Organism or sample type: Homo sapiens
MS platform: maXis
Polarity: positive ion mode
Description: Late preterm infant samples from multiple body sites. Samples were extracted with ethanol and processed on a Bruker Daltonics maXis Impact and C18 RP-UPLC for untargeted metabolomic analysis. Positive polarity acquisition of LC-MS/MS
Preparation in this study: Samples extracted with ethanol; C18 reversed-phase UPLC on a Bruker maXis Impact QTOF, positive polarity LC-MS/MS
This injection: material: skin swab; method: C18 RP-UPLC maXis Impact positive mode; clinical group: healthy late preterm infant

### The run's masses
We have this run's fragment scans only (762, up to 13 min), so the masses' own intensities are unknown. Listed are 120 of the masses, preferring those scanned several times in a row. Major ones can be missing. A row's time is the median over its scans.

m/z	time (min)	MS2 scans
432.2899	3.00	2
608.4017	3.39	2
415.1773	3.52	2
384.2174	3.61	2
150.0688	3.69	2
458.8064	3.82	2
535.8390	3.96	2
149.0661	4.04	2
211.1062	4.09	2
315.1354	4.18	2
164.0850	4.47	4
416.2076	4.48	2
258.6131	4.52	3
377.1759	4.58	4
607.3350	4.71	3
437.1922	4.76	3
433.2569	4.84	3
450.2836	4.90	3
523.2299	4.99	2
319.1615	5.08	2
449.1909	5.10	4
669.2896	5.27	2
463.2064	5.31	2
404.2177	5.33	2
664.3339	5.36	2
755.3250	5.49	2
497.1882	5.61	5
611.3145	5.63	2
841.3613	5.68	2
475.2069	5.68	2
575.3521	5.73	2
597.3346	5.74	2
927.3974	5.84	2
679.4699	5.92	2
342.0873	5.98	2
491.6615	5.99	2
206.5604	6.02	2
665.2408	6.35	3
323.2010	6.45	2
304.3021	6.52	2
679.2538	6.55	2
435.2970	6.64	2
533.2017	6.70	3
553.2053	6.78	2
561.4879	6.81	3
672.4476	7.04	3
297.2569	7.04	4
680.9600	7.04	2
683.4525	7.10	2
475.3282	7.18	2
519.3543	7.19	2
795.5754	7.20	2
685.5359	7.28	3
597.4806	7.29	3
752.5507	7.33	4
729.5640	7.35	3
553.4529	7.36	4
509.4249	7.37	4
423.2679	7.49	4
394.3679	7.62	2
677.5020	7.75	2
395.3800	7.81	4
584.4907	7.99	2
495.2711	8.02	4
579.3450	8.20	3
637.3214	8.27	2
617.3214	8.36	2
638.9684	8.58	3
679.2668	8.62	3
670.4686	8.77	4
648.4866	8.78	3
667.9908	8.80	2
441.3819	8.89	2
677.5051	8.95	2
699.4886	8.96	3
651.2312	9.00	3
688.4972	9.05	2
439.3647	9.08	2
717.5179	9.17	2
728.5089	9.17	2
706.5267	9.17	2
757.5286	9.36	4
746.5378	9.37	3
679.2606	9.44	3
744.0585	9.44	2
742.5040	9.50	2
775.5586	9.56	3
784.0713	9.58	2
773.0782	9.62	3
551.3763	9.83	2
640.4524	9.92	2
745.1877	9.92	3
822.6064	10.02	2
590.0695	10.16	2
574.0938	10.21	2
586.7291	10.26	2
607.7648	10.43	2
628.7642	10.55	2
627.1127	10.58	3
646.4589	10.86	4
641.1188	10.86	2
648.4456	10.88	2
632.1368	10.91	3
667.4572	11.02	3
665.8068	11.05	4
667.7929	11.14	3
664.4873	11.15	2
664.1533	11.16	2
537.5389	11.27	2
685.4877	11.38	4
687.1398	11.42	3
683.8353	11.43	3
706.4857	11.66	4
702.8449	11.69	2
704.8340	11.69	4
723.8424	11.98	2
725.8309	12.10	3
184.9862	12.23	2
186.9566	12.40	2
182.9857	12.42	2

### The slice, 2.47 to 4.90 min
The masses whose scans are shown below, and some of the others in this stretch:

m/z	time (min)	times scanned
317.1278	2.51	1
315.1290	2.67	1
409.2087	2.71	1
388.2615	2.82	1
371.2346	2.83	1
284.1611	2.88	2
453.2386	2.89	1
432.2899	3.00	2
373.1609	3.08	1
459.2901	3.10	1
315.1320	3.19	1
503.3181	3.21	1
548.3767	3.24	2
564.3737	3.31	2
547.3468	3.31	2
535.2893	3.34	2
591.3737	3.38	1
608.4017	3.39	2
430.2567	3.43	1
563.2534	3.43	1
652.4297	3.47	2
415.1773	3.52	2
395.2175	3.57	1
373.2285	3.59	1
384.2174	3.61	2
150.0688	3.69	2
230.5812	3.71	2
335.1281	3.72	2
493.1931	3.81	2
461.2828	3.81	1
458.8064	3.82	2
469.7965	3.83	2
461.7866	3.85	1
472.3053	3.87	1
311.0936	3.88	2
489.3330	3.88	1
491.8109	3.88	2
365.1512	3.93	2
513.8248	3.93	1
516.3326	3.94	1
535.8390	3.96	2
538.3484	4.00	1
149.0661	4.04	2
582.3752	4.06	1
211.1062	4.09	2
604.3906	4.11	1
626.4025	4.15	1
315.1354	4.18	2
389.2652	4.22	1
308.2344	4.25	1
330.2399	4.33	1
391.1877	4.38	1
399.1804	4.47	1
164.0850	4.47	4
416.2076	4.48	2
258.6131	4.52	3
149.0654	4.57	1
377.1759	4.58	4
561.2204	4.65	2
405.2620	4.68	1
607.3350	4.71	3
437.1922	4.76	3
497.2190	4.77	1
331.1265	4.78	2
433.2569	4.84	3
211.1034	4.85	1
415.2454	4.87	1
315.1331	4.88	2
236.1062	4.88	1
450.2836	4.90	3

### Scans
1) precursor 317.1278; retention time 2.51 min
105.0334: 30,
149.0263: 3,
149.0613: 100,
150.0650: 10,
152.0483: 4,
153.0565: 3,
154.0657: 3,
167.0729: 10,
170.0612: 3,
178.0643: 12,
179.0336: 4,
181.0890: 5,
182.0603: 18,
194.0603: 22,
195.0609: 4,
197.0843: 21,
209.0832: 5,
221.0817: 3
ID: [M+H]+ of C18H18O5, probably Diethylene glycol dibenzoate, O=C(OCCOCCOC(=O)c1ccccc1)c1ccccc1. The selected precursor is its M+2 isotope peak.

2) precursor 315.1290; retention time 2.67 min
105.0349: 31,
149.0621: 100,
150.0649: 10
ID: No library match. Tentative formulas, best first: C16H19N4OS+ 0.12.

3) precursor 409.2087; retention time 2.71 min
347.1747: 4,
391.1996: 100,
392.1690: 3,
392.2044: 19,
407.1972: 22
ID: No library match. Tentative formulas, best first: C19H29N4O6+ 0.28. Losses from the precursor: H2O to 391.1996.

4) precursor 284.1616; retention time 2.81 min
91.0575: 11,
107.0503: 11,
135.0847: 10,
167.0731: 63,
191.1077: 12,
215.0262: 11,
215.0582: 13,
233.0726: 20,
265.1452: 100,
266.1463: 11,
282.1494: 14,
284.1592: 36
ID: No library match. Tentative formulas, best first: C18H22NO2+ 0.18.

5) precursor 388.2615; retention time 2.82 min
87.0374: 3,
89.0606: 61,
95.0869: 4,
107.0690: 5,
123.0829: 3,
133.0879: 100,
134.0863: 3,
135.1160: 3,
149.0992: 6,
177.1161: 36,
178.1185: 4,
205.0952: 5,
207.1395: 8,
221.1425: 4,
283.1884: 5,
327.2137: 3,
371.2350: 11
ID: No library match. No formula scored well. Losses from the precursor: NH3 to 371.2350. By mass alone: 107.0690 C4H11O3+, 89.0606 C4H9O2+.

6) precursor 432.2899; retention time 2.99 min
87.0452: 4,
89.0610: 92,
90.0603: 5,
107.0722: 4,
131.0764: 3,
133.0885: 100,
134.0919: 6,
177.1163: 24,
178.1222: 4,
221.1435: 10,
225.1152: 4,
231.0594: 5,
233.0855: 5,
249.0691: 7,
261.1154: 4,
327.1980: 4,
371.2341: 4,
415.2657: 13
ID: Ion formula probably C24H38N3O4+. This scan alone may not settle the call.
Peak formulas, by exact mass:
- 107.0722 C4H11O3+
- 261.1154 C15H17O4+
- 371.2341 C22H31N2O3+ (loss of C2H7NO)

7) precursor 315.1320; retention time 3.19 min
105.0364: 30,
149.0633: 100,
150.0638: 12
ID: Ion formula probably C16H24ClO4+. This ion alone may not settle the call. Much of the strong signal is not assigned to this ion.

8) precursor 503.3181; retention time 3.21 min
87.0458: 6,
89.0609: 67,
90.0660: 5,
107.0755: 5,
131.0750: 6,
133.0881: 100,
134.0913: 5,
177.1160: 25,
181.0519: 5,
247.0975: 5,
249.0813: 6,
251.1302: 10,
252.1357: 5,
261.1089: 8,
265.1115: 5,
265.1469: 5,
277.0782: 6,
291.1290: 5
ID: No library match. No formula scored well. By mass alone: 89.0609 C4H9O2+, 87.0458 C4H7O2+.

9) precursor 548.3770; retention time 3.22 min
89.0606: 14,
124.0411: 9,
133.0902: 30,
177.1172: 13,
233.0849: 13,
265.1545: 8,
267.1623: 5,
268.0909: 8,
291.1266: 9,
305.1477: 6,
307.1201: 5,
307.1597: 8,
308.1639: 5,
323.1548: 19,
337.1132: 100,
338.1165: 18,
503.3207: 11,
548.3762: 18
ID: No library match. No formula scored well. Losses from the precursor: C2H7N to 503.3207. By mass alone: 89.0606 C4H9O2+.

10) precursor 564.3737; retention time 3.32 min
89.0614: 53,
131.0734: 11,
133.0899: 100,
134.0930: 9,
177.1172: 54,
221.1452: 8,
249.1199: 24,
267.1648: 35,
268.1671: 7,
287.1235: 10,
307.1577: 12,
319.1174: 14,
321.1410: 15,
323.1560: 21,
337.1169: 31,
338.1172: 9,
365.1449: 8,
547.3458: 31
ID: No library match. Tentative formulas, best first: C28H54NO10+ 0.50. Losses from the precursor: NH3 to 547.3458. By mass alone: 89.0614 C4H9O2+.

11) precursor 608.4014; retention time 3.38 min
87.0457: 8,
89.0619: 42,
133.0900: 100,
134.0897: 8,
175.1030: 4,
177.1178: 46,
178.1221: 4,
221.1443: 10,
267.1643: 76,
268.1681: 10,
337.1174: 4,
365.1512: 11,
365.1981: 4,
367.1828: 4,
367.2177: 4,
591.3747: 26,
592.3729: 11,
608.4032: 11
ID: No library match. No formula scored well. Losses from the precursor: NH3 to 591.3747. By mass alone: 87.0457 C4H7O2+.

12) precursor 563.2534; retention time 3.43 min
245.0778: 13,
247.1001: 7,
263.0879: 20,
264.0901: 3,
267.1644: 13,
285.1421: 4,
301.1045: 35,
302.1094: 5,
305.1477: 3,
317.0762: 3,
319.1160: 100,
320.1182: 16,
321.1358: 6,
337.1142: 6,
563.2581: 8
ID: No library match. Tentative formulas, best first: C26H45O9P2+ 0.21.

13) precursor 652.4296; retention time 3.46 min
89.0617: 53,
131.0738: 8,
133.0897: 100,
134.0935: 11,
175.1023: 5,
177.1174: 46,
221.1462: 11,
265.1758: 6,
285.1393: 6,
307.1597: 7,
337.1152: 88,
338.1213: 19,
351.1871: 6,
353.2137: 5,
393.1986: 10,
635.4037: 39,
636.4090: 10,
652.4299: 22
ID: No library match. No formula scored well. Losses from the precursor: NH3 to 635.4037. By mass alone: 89.0617 C4H9O2+.

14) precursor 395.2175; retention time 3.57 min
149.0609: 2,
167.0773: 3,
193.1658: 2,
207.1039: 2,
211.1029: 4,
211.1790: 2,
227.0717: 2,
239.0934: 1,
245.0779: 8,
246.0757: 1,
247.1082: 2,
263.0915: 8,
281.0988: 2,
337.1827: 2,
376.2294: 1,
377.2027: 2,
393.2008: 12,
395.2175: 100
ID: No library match. No formula scored well.

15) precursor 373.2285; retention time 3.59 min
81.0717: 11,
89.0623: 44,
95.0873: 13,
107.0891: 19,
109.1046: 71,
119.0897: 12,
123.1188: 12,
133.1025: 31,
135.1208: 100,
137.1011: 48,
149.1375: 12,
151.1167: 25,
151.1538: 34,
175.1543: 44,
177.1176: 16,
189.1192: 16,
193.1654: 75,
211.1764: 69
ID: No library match. No formula scored well. Losses from the precursor: C6H10O5 to 211.1764, C6H12O6 to 193.1654. By mass alone: 123.1188 C9H15+, 95.0873 C7H11+, 81.0717 C6H9+.

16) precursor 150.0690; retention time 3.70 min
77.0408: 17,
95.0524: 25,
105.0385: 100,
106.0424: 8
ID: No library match. Tentative formulas, best first: C4H12N3OS+ 0.28.

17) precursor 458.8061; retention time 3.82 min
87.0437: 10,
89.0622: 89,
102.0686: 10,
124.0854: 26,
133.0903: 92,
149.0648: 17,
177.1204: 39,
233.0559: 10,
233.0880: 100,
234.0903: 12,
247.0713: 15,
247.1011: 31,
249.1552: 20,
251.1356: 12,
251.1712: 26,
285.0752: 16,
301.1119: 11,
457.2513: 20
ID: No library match. No formula scored well. By mass alone: 87.0437 C4H7O2+.

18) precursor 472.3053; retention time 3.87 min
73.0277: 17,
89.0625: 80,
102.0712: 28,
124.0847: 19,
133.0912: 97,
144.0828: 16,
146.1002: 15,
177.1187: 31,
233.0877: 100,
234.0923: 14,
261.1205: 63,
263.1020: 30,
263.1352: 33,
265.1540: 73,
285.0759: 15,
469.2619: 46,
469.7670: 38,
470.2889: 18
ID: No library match. No formula scored well. By mass alone: 73.0277 C3H5O2+.

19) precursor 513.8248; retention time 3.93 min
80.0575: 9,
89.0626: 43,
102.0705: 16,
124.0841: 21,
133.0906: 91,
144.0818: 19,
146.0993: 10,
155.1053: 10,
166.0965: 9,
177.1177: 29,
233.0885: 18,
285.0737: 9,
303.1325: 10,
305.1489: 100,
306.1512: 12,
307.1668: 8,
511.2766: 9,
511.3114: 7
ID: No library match. No formula scored well.

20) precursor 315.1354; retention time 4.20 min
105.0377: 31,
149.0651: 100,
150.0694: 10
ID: Ion formula probably C16H24ClO4+. This ion alone may not settle the call. Much of the strong signal is not assigned to this ion.

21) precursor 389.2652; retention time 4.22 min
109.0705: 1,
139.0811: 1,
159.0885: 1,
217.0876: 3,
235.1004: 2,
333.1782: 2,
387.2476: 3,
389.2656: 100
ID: Composition C24H37O4+; not identified further. This scan alone may not settle the call.

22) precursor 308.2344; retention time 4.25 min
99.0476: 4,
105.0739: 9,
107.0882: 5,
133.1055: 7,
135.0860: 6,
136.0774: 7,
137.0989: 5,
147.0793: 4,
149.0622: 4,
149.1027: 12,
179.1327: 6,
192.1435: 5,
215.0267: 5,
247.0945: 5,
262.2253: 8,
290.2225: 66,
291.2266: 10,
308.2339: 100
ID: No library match. Tentative formulas, best first: C17H30N3O2+ 0.49. Losses from the precursor: H2O to 290.2225.

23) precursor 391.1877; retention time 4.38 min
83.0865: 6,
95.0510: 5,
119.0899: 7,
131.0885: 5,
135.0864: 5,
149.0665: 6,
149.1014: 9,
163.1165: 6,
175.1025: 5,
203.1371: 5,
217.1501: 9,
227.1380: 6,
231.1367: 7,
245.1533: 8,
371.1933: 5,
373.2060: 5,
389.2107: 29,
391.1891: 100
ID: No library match. No formula scored well. By mass alone: 95.0510 C6H7O+, 83.0865 C6H11+.

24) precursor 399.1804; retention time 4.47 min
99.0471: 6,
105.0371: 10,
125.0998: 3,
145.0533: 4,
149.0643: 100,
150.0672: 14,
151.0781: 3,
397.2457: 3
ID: Ion formula probably C23H27O6+. This scan alone may not settle the call. Much of the strong signal is not assigned to this ion.

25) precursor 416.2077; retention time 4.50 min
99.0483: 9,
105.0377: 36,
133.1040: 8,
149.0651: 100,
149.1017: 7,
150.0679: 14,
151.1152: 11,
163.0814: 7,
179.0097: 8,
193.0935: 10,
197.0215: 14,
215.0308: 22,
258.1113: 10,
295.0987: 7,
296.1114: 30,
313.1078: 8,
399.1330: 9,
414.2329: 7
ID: Ion formula probably C23H30NO6+. This ion alone may not settle the call. Much of the strong signal is not assigned to this ion.

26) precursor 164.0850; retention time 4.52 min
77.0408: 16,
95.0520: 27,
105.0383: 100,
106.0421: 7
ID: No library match. Tentative formulas, best first: C5H14N3OS+ 0.43.

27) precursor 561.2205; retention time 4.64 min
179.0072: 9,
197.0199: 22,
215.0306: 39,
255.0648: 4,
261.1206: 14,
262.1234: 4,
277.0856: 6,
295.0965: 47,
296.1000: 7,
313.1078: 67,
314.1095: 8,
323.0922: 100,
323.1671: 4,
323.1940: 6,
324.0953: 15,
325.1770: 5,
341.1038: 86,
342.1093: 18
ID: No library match. Tentative formulas, best first: C31H33N2O8+ 0.08.

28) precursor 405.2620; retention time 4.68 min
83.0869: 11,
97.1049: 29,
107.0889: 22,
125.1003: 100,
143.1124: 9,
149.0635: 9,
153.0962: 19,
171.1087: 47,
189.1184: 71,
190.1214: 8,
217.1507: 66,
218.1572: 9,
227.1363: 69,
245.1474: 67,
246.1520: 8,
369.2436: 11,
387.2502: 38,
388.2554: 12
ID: Ion formula probably C24H37O5+. This scan alone may not settle the call. Much of the strong signal is not assigned to this ion.

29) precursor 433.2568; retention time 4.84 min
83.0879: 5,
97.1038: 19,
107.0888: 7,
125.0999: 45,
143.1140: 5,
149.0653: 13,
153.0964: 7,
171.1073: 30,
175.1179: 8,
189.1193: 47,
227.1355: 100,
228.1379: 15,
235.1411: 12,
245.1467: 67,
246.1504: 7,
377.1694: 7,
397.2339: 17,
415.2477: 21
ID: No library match. No formula scored well. Losses from the precursor: H2O to 415.2477, 2 H2O to 397.2339.

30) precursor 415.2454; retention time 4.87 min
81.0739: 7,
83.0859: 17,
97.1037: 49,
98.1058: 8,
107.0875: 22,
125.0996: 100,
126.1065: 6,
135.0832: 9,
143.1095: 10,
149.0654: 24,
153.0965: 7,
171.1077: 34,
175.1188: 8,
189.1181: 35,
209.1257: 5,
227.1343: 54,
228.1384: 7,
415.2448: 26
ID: Ion formula probably C23H36NaO5+. This ion alone may not settle the call. Much of the strong signal is not assigned to this ion.

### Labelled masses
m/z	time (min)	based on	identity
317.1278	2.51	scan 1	perhaps an isotope peak of C18H19O5+
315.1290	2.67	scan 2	unassigned
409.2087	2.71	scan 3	unassigned
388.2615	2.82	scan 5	unassigned
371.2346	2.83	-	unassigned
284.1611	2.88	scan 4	unassigned
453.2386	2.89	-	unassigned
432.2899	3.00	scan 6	tentatively C24H38N3O4+
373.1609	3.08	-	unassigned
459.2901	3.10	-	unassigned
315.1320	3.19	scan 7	tentatively C16H24ClO4+ (the spectrum may be mixed)
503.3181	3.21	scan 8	unassigned
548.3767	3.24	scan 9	unassigned
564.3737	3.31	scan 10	unassigned
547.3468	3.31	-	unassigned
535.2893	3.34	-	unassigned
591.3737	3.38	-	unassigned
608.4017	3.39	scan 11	unassigned
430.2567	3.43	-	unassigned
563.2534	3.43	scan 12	unassigned
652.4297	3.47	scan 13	unassigned
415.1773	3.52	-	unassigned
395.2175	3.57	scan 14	unassigned
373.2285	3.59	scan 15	unassigned
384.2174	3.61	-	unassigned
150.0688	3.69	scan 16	unassigned
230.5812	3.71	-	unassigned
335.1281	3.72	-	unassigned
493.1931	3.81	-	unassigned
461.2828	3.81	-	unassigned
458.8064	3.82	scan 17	unassigned
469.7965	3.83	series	probably an ethoxylated polymer, in a series 44.026 Da apart in neutral mass
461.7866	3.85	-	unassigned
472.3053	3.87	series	probably an ethoxylated polymer, in a series 44.026 Da apart in neutral mass
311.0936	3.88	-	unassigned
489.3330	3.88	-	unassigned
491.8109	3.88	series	probably an ethoxylated polymer, in a series 44.026 Da apart in neutral mass
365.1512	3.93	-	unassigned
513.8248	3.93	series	probably an ethoxylated polymer, in a series 44.026 Da apart in neutral mass
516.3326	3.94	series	probably an ethoxylated polymer, in a series 44.026 Da apart in neutral mass
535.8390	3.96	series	probably an ethoxylated polymer, in a series 44.026 Da apart in neutral mass
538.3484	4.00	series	probably an ethoxylated polymer, in a series 44.026 Da apart in neutral mass
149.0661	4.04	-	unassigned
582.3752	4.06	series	probably an ethoxylated polymer, in a series 44.026 Da apart in neutral mass
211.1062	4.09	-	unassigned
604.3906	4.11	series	probably an ethoxylated polymer, in a series 44.026 Da apart in neutral mass
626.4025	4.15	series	probably an ethoxylated polymer, in a series 44.026 Da apart in neutral mass
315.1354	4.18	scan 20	tentatively C16H24ClO4+ (the spectrum may be mixed)
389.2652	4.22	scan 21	probably C24H37O4+
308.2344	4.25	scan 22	unassigned
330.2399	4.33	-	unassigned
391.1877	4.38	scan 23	unassigned
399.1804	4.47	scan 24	tentatively C23H27O6+ (the spectrum may be mixed)
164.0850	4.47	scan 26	unassigned
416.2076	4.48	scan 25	tentatively C23H30NO6+ (the spectrum may be mixed)
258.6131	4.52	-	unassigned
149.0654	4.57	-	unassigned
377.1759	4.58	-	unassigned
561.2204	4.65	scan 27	unassigned
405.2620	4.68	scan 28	tentatively C24H37O5+ (the spectrum may be mixed)
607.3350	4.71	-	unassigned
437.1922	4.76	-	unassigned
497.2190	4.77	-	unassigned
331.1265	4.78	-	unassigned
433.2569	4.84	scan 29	unassigned
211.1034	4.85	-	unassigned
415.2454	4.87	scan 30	tentatively C23H36NaO5+ (the spectrum may be mixed)
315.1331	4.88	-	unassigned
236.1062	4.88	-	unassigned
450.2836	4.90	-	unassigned